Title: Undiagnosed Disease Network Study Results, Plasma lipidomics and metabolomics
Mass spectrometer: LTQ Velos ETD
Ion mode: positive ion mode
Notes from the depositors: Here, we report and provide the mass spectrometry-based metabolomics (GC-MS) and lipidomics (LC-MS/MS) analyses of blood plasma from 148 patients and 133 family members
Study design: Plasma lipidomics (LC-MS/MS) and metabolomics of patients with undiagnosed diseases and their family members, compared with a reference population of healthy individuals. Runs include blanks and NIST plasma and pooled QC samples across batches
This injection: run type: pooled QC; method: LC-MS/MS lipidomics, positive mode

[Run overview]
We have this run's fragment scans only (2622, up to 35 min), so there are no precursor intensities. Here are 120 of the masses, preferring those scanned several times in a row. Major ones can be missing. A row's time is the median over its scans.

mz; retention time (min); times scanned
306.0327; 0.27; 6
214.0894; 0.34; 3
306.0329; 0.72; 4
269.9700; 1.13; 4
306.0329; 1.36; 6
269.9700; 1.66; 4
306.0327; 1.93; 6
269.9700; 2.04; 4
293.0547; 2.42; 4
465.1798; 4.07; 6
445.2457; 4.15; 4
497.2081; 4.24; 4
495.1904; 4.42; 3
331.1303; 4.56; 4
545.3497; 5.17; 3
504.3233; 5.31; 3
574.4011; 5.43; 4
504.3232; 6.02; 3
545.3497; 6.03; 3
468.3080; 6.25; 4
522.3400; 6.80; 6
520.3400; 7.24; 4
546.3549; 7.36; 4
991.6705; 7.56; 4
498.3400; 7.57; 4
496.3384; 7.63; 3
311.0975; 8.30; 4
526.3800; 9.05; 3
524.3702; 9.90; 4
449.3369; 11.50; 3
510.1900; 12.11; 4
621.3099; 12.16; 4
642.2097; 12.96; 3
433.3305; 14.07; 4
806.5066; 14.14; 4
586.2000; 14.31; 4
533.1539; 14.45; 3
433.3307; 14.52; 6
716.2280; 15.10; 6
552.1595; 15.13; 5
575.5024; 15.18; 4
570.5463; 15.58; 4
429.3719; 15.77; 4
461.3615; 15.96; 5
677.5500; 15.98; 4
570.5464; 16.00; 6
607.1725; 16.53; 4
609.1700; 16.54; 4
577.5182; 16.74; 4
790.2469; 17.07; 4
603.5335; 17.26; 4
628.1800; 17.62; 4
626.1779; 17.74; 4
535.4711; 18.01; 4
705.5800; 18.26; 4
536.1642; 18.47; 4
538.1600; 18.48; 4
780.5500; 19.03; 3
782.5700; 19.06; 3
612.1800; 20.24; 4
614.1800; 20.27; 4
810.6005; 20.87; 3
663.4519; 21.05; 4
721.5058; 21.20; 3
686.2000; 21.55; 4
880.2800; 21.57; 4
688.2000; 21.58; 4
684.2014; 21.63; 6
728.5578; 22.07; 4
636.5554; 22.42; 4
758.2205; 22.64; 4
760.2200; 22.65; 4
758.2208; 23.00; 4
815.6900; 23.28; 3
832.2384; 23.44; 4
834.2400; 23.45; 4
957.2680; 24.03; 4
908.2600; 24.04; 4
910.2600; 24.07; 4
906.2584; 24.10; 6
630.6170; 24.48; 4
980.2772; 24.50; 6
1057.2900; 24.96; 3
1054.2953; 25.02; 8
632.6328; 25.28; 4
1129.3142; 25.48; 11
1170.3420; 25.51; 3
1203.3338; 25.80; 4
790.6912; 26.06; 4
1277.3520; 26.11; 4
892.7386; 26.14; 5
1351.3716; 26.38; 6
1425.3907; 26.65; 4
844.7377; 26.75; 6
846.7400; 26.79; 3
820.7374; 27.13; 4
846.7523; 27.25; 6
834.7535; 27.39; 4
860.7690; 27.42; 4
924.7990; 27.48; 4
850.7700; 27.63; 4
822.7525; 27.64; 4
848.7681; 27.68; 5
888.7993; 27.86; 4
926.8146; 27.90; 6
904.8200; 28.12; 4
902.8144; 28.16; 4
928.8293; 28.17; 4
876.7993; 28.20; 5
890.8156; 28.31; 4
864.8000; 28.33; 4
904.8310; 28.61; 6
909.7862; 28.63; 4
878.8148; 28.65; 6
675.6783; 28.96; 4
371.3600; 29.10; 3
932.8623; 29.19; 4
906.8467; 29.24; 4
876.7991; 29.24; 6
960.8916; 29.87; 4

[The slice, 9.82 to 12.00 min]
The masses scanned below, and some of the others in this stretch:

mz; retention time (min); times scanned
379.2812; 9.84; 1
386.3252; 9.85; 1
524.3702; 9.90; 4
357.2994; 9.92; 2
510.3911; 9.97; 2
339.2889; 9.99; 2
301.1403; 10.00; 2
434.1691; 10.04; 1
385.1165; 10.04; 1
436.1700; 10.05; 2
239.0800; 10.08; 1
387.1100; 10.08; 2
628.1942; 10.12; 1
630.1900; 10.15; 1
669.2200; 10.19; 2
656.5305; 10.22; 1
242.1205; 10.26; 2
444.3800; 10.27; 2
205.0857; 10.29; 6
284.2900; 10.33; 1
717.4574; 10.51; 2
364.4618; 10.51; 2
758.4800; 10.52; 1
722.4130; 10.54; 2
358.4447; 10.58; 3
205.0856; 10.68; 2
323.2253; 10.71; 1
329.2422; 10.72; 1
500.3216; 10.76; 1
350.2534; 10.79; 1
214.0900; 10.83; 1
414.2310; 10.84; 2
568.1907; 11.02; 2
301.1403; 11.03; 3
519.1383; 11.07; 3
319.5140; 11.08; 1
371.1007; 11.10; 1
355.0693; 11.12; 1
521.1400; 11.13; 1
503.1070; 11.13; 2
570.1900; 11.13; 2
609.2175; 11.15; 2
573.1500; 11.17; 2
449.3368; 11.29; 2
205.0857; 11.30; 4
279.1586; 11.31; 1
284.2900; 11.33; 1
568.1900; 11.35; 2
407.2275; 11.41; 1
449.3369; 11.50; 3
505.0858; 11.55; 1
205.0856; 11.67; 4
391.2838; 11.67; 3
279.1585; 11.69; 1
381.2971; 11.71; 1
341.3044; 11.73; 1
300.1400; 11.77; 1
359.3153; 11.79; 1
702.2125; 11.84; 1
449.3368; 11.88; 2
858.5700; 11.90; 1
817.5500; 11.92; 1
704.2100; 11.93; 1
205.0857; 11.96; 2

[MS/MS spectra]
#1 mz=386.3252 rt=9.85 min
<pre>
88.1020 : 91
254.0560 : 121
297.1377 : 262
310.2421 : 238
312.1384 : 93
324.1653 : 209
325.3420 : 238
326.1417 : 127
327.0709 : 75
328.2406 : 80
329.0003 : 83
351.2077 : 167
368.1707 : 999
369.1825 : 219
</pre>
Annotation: Ion formula probably C22H44NO4+. Much of the strong signal is not assigned to this ion.

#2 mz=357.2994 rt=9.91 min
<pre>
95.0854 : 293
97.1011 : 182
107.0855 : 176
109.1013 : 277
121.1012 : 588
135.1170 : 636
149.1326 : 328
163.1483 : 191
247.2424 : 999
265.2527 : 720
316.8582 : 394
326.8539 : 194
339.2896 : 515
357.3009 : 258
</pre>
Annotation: Lipid MG 18:1 (C21H40O4, [M+H]+), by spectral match. Class: monoacylglycerol.
Peak assignments:
- 95.0854 C7H11+
- 97.1011 C7H13+
- 107.0855 C8H11+
- 109.1013 C8H13+
- 121.1012 C9H13+
- 135.1170 C10H15+
- 149.1326 C11H17+
- 163.1483 C12H19+
- 247.2424 C18H31+
- 265.2527 C18H33O+
- 339.2896 C21H39O3+
- 357.3009 precursor

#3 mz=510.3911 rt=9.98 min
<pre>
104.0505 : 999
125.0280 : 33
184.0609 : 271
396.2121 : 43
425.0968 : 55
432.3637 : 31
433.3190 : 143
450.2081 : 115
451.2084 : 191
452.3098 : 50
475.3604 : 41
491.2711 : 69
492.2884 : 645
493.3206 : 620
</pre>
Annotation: Ion formula probably C26H57NO6P+.

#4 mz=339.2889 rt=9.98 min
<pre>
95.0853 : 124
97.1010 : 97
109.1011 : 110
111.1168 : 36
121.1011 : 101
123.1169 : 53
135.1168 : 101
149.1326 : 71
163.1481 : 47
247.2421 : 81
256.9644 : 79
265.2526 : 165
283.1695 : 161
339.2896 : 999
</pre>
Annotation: Appears at about the same time as scan 2, and the two masses fit one molecule, C21H40O4, as [M+H]+ there and [M+H-H2O]+ here. That would make the ion C21H39O3+.
Peak assignments:
- 95.0853 C7H11+
- 97.1010 C7H13+
- 109.1011 C8H13+
- 111.1168 C8H15+
- 121.1011 C9H13+
- 123.1169 C9H15+
- 135.1168 C10H15+
- 149.1326 C11H17+
- 163.1481 C12H19+
- 247.2421 C18H31+
- 265.2526 C18H33O+
- 339.2896 precursor

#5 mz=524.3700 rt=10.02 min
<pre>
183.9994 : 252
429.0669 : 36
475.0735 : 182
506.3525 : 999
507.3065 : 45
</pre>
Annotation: The ion is C26H55NO7P+.

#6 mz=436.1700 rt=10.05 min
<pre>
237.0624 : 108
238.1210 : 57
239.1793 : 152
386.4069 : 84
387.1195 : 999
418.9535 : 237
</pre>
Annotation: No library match. Ranked ion formulas (unconfirmed): C20H26N3O8+, score 0.23.

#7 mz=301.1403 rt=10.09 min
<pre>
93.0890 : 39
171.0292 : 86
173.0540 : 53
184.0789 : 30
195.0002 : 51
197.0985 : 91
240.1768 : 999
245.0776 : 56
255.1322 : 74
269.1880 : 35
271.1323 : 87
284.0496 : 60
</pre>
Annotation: The ion is C16H22NaO4+. Another ion of the same compound would help confirm this.

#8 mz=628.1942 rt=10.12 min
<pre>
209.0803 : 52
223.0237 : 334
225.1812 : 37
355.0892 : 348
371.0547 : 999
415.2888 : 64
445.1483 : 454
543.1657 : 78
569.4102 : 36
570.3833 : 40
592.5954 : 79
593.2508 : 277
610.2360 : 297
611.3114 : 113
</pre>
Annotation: Likely siloxane background ion. This scan alone may not settle the call.

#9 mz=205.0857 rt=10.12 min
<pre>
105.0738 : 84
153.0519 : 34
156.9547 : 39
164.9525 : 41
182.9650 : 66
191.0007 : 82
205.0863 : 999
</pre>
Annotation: Ion formula probably C12H13O3+. This scan alone may not settle the call.

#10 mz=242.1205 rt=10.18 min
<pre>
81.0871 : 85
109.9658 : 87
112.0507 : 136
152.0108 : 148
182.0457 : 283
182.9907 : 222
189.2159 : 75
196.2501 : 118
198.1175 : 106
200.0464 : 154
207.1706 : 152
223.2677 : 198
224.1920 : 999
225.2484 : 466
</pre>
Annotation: Ion formula probably C12H20NO2S+. This scan alone may not settle the call. Much of the strong signal is not assigned to this ion.

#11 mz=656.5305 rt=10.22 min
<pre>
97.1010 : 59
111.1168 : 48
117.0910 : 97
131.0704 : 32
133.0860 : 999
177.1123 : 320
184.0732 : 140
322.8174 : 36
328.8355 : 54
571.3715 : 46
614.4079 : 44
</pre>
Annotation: Tentatively CCCCCCCCCCCCCCCCOCCOCCOCCOCCOCCOCCOCCOCCOCCO or a related isomer (C34H70O10, [M+NH4]+). Likely class: Organooxygen compounds.
Peak assignments:
- 97.1010 C7H13+
- 111.1168 C8H15+
- 117.0910 C6H13O2+

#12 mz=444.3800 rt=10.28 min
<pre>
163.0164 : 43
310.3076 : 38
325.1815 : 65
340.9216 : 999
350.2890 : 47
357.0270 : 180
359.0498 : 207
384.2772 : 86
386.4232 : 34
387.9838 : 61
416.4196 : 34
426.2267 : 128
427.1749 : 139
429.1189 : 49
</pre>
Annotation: Likely siloxane background ion. This scan alone may not settle the call.

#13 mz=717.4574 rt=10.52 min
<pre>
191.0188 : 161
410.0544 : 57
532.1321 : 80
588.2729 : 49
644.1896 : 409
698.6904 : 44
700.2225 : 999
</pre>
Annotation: Ion formula probably C42H61N4O6+. This scan alone may not settle the call. Much of the strong signal is not assigned to this ion.

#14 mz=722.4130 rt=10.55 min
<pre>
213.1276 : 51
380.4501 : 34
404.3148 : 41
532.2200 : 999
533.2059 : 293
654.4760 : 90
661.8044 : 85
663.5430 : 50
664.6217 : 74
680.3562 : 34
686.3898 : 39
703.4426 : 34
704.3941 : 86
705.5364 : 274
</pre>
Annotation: Tentatively Antioxidant TH-1790, Cc1cc(C(C)(C)C)c(O)c(C)c1Cn1c(=O)n(Cc2c(C)cc(C(C)(C)C)c(O)c2C)c(=O)n(Cc2c(C)cc(C(C)(C)C)c(O)c2C)c1=O (C42H57N3O6, [M+Na]+). Likely class: Benzene and substituted derivatives. This scan alone may not settle the call.
Chance of each structure for C42H57N3O6 [M+Na]+:
- 53% Antioxidant TH-1790, Cc1cc(C(C)(C)C)c(O)c(C)c1Cn1c(=O)n(Cc2c(C)cc(C(C)(C)C)c(O)c2C)c(=O)n(Cc2c(C)cc(C(C)(C)C)c(O)c2C)c1=O
- 3% CCc1cc(Cn2c(=O)n(Cc3cc(CC)c(O)c(C(C)(C)C)c3)c(=O)n(Cc3cc(CC)c(O)c(C(C)(C)C)c3)c2=O)cc(C(C)(C)C)c1O
- 3% CC(C)c1cc(Cn2c(=O)n(Cc3cc(C(C)C)c(O)c(C(C)C)c3)c(=O)n(Cc3cc(C(C)C)c(O)c(C(C)C)c3)c2=O)cc(C(C)C)c1O
- 41% none of these
Peak assignments:
- 213.1276 C15H17O+

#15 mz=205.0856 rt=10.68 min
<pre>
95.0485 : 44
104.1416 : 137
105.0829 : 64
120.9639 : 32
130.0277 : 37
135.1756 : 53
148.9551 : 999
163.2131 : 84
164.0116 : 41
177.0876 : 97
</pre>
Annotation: Ion formula probably C12H13O3+. This scan alone may not settle the call. Much of the strong signal is not assigned to this ion.

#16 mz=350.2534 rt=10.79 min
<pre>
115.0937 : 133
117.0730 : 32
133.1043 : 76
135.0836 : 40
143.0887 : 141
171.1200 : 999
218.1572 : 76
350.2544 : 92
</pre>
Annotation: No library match. Ranked ion formulas (unconfirmed): C18H40NOS2+, score 0.10.

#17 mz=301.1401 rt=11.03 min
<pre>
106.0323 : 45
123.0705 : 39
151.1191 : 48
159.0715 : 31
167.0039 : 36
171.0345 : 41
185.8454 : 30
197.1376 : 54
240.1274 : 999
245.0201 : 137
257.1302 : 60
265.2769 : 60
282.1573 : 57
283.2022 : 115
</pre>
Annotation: The ion is C16H22NaO4+. Another ion of the same compound would help confirm this. Much of the strong signal is not assigned to this ion.

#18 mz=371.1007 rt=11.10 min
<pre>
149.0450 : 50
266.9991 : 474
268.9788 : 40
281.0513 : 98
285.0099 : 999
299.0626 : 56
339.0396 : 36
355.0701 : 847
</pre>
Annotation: Likely siloxane background ion. This scan alone may not settle the call.

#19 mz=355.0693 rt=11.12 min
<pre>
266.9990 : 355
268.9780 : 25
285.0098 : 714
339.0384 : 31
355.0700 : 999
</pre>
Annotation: Likely siloxane background ion.

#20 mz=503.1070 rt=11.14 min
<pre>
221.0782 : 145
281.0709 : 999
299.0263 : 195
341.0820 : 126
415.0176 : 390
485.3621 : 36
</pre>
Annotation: Ion formula probably C19H22Cl2N8NaO3+. This scan alone may not settle the call.

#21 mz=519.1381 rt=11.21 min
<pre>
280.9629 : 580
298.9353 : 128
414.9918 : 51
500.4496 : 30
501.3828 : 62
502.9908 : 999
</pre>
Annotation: Likely siloxane background ion. This scan alone may not settle the call.

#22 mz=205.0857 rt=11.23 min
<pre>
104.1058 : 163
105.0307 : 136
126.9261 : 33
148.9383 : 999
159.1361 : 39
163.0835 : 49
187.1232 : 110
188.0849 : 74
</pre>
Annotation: Ion formula probably C12H13O3+. This scan alone may not settle the call. Much of the strong signal is not assigned to this ion.

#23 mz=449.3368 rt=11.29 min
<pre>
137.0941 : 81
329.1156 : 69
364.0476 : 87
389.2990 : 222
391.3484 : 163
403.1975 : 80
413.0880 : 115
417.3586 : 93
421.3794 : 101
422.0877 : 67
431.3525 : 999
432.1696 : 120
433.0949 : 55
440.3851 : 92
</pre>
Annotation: Ion formula probably C26H45N2O4+. This scan alone may not settle the call. Much of the strong signal is not assigned to this ion.

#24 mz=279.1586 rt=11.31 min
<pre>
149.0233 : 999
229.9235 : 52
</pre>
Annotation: C16H23O4+; most likely C16H22O4 as [M+H]+. No structure assigned. Likely class: Benzene and substituted derivatives.
Peak assignments:
- 149.0233 C8H5O3+

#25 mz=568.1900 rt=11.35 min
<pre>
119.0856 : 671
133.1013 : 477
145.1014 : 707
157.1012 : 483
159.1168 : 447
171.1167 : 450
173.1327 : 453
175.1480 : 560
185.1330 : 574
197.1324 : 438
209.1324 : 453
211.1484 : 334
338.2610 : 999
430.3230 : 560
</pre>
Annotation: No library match. Formula: undetermined. By mass alone: 173.1327 C13H17+, 171.1167 C13H15+, 159.1168 C12H15+, 157.1012 C12H13+, 145.1014 C11H13+, 133.1013 C10H13+, 119.0856 C9H11+.

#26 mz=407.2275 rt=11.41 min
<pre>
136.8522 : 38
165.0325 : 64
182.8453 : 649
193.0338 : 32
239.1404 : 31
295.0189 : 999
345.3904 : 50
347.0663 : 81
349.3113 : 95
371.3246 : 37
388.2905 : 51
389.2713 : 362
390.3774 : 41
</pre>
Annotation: The ion is C20H39O4S2+. This scan alone may not settle the call. Much of the strong signal is not assigned to this ion.

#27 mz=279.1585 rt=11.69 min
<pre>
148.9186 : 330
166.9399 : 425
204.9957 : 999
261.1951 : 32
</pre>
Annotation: Ion formula probably C16H23O4+. Much of the strong signal is not assigned to this ion.

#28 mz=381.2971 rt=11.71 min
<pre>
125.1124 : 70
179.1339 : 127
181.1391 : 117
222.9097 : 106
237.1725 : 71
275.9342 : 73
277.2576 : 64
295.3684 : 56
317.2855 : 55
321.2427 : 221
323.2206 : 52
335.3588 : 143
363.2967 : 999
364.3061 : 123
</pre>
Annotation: Ion formula probably C21H42NaO4+. Another ion of the same compound would help confirm this. Much of the strong signal is not assigned to this ion.

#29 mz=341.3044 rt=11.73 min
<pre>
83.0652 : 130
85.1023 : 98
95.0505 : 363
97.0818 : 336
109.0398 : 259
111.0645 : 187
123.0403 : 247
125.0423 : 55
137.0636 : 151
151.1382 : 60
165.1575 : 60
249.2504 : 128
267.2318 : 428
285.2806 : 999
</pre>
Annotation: Ion formula probably C21H41O3+. This scan alone may not settle the call.

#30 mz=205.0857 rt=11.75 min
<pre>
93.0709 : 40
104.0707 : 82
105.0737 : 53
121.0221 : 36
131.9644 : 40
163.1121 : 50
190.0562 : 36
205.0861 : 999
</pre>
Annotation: Ion formula probably C12H13O3+. This scan alone may not settle the call.

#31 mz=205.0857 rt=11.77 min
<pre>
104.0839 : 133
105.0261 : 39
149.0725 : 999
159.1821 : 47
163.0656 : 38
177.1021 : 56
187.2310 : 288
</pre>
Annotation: Ion formula probably C12H13O3+. This scan alone may not settle the call. Much of the strong signal is not assigned to this ion.

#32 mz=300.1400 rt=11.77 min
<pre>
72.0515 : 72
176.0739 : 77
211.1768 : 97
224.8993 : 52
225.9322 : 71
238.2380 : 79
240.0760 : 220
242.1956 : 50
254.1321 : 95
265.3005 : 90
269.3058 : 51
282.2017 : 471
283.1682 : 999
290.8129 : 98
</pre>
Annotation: Ion formula probably C10H18N7O4+. This scan alone may not settle the call. Much of the strong signal is not assigned to this ion.

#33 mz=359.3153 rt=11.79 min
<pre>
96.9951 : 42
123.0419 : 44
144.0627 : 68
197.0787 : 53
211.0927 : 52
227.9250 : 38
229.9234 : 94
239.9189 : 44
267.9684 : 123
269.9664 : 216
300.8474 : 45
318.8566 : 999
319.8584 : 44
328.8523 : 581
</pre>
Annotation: The ion is C21H43O4+. This scan alone may not settle the call. Much of the strong signal is not assigned to this ion.

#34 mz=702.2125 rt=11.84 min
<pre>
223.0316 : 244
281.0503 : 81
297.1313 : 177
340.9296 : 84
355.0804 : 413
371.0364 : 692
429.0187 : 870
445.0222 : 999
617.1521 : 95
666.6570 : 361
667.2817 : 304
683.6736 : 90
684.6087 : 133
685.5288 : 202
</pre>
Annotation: Likely siloxane background ion. This scan alone may not settle the call.

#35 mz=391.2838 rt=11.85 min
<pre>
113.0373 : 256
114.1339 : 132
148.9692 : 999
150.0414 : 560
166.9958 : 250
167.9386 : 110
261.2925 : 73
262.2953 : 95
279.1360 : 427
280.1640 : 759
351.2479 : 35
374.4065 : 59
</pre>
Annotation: Ion formula probably C24H39O4+. This scan alone may not settle the call. Much of the strong signal is not assigned to this ion.

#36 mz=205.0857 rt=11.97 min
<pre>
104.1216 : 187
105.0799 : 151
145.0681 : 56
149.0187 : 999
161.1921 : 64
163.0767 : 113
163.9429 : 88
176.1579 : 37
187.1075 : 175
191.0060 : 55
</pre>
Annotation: Ion formula probably C12H13O3+. This scan alone may not settle the call. Much of the strong signal is not assigned to this ion.

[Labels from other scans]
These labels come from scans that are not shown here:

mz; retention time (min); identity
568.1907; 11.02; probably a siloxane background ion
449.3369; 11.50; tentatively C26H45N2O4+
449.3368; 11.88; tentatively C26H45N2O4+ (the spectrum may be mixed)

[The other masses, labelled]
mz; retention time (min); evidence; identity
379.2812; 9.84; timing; probably [M+Na]+ of the molecule that gives 357.2994 (putatively MG 18:1)
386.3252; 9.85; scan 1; tentatively C22H44NO4+ (the spectrum may be mixed)
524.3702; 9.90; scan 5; probably C26H55NO7P+
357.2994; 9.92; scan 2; putatively MG 18:1, C21H40O4 [M+H]+
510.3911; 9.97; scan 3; tentatively C26H57NO6P+
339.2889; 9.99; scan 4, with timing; probably [M+H-H2O]+ of the molecule that gives 357.2994 (putatively MG 18:1)
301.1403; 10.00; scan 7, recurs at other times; probably C16H22NaO4+ (perhaps background, or a peak's tail)
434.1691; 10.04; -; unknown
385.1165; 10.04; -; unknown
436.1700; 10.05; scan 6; unknown
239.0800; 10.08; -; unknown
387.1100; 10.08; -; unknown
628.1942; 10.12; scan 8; probably a siloxane background ion
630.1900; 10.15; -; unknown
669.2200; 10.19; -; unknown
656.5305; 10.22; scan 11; tentatively CCCCCCCCCCCCCCCCOCCOCCOCCOCCOCCOCCOCCOCCOCCO or an isomer, C34H70O10 [M+NH4]+, usually a lab contaminant
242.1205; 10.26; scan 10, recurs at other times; tentatively C12H20NO2S+ (the spectrum may be mixed) (perhaps background, or a peak's tail)
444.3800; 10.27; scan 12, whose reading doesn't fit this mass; unknown
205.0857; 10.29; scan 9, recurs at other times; tentatively C12H13O3+ (perhaps background, or a peak's tail)
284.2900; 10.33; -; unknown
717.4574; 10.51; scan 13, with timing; probably [M+NH4]+ of the molecule that gives 722.4130 (tentatively Antioxidant TH-1790), usually a lab contaminant
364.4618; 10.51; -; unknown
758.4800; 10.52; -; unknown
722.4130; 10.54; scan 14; tentatively Antioxidant TH-1790, C42H57N3O6 [M+Na]+, usually a lab contaminant
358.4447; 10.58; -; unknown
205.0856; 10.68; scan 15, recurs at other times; tentatively C12H13O3+ (the spectrum may be mixed) (perhaps background, or a peak's tail)
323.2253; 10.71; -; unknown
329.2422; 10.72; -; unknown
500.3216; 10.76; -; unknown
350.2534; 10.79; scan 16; unknown
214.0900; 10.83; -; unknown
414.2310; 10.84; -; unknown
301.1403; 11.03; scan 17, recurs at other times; probably C16H22NaO4+ (the spectrum may be mixed) (perhaps background, or a peak's tail)
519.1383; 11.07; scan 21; probably a siloxane background ion
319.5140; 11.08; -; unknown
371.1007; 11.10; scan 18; probably a siloxane background ion
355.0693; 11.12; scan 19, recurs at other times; probably a siloxane background ion (perhaps background, or a peak's tail)
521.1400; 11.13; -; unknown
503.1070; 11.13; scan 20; tentatively C19H22Cl2N8NaO3+
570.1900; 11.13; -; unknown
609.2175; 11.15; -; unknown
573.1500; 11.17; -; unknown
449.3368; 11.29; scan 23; tentatively C26H45N2O4+ (the spectrum may be mixed)
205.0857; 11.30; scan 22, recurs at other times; tentatively C12H13O3+ (the spectrum may be mixed) (perhaps background, or a peak's tail)
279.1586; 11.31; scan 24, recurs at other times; probably C16H22O4 [M+H]+ (perhaps background, or a peak's tail)
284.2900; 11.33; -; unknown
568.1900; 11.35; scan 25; unknown
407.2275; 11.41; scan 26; probably C20H39O4S2+ (the spectrum may be mixed)
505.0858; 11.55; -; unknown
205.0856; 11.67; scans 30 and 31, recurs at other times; tentatively C12H13O3+ (perhaps background, or a peak's tail)
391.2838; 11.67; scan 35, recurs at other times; tentatively C24H39O4+ (the spectrum may be mixed) (perhaps background, or a peak's tail)
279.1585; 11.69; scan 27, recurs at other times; tentatively C16H23O4+ (the spectrum may be mixed) (perhaps background, or a peak's tail)
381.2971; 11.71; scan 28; tentatively C21H42NaO4+ (the spectrum may be mixed)
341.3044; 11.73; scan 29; tentatively C21H41O3+
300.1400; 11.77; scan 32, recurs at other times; tentatively C10H18N7O4+ (the spectrum may be mixed) (perhaps background, or a peak's tail)
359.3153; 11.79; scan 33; probably C21H43O4+ (the spectrum may be mixed)
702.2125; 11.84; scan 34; probably a siloxane background ion
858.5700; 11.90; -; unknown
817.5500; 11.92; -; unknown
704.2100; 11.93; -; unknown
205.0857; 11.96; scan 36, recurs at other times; tentatively C12H13O3+ (the spectrum may be mixed) (perhaps background, or a peak's tail)

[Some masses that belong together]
- At 9.92 min, 3 masses probably come from one molecule, putatively MG 18:1 (C21H40O4): 357.2994 [M+H]+, 379.2812 [M+Na]+ and 339.2889 [M+H-H2O]+.
- At 10.54 min, 2 masses probably come from one molecule, tentatively Antioxidant TH-1790 (C42H57N3O6), usually a lab contaminant: 722.4130 [M+Na]+ and 717.4574 [M+NH4]+.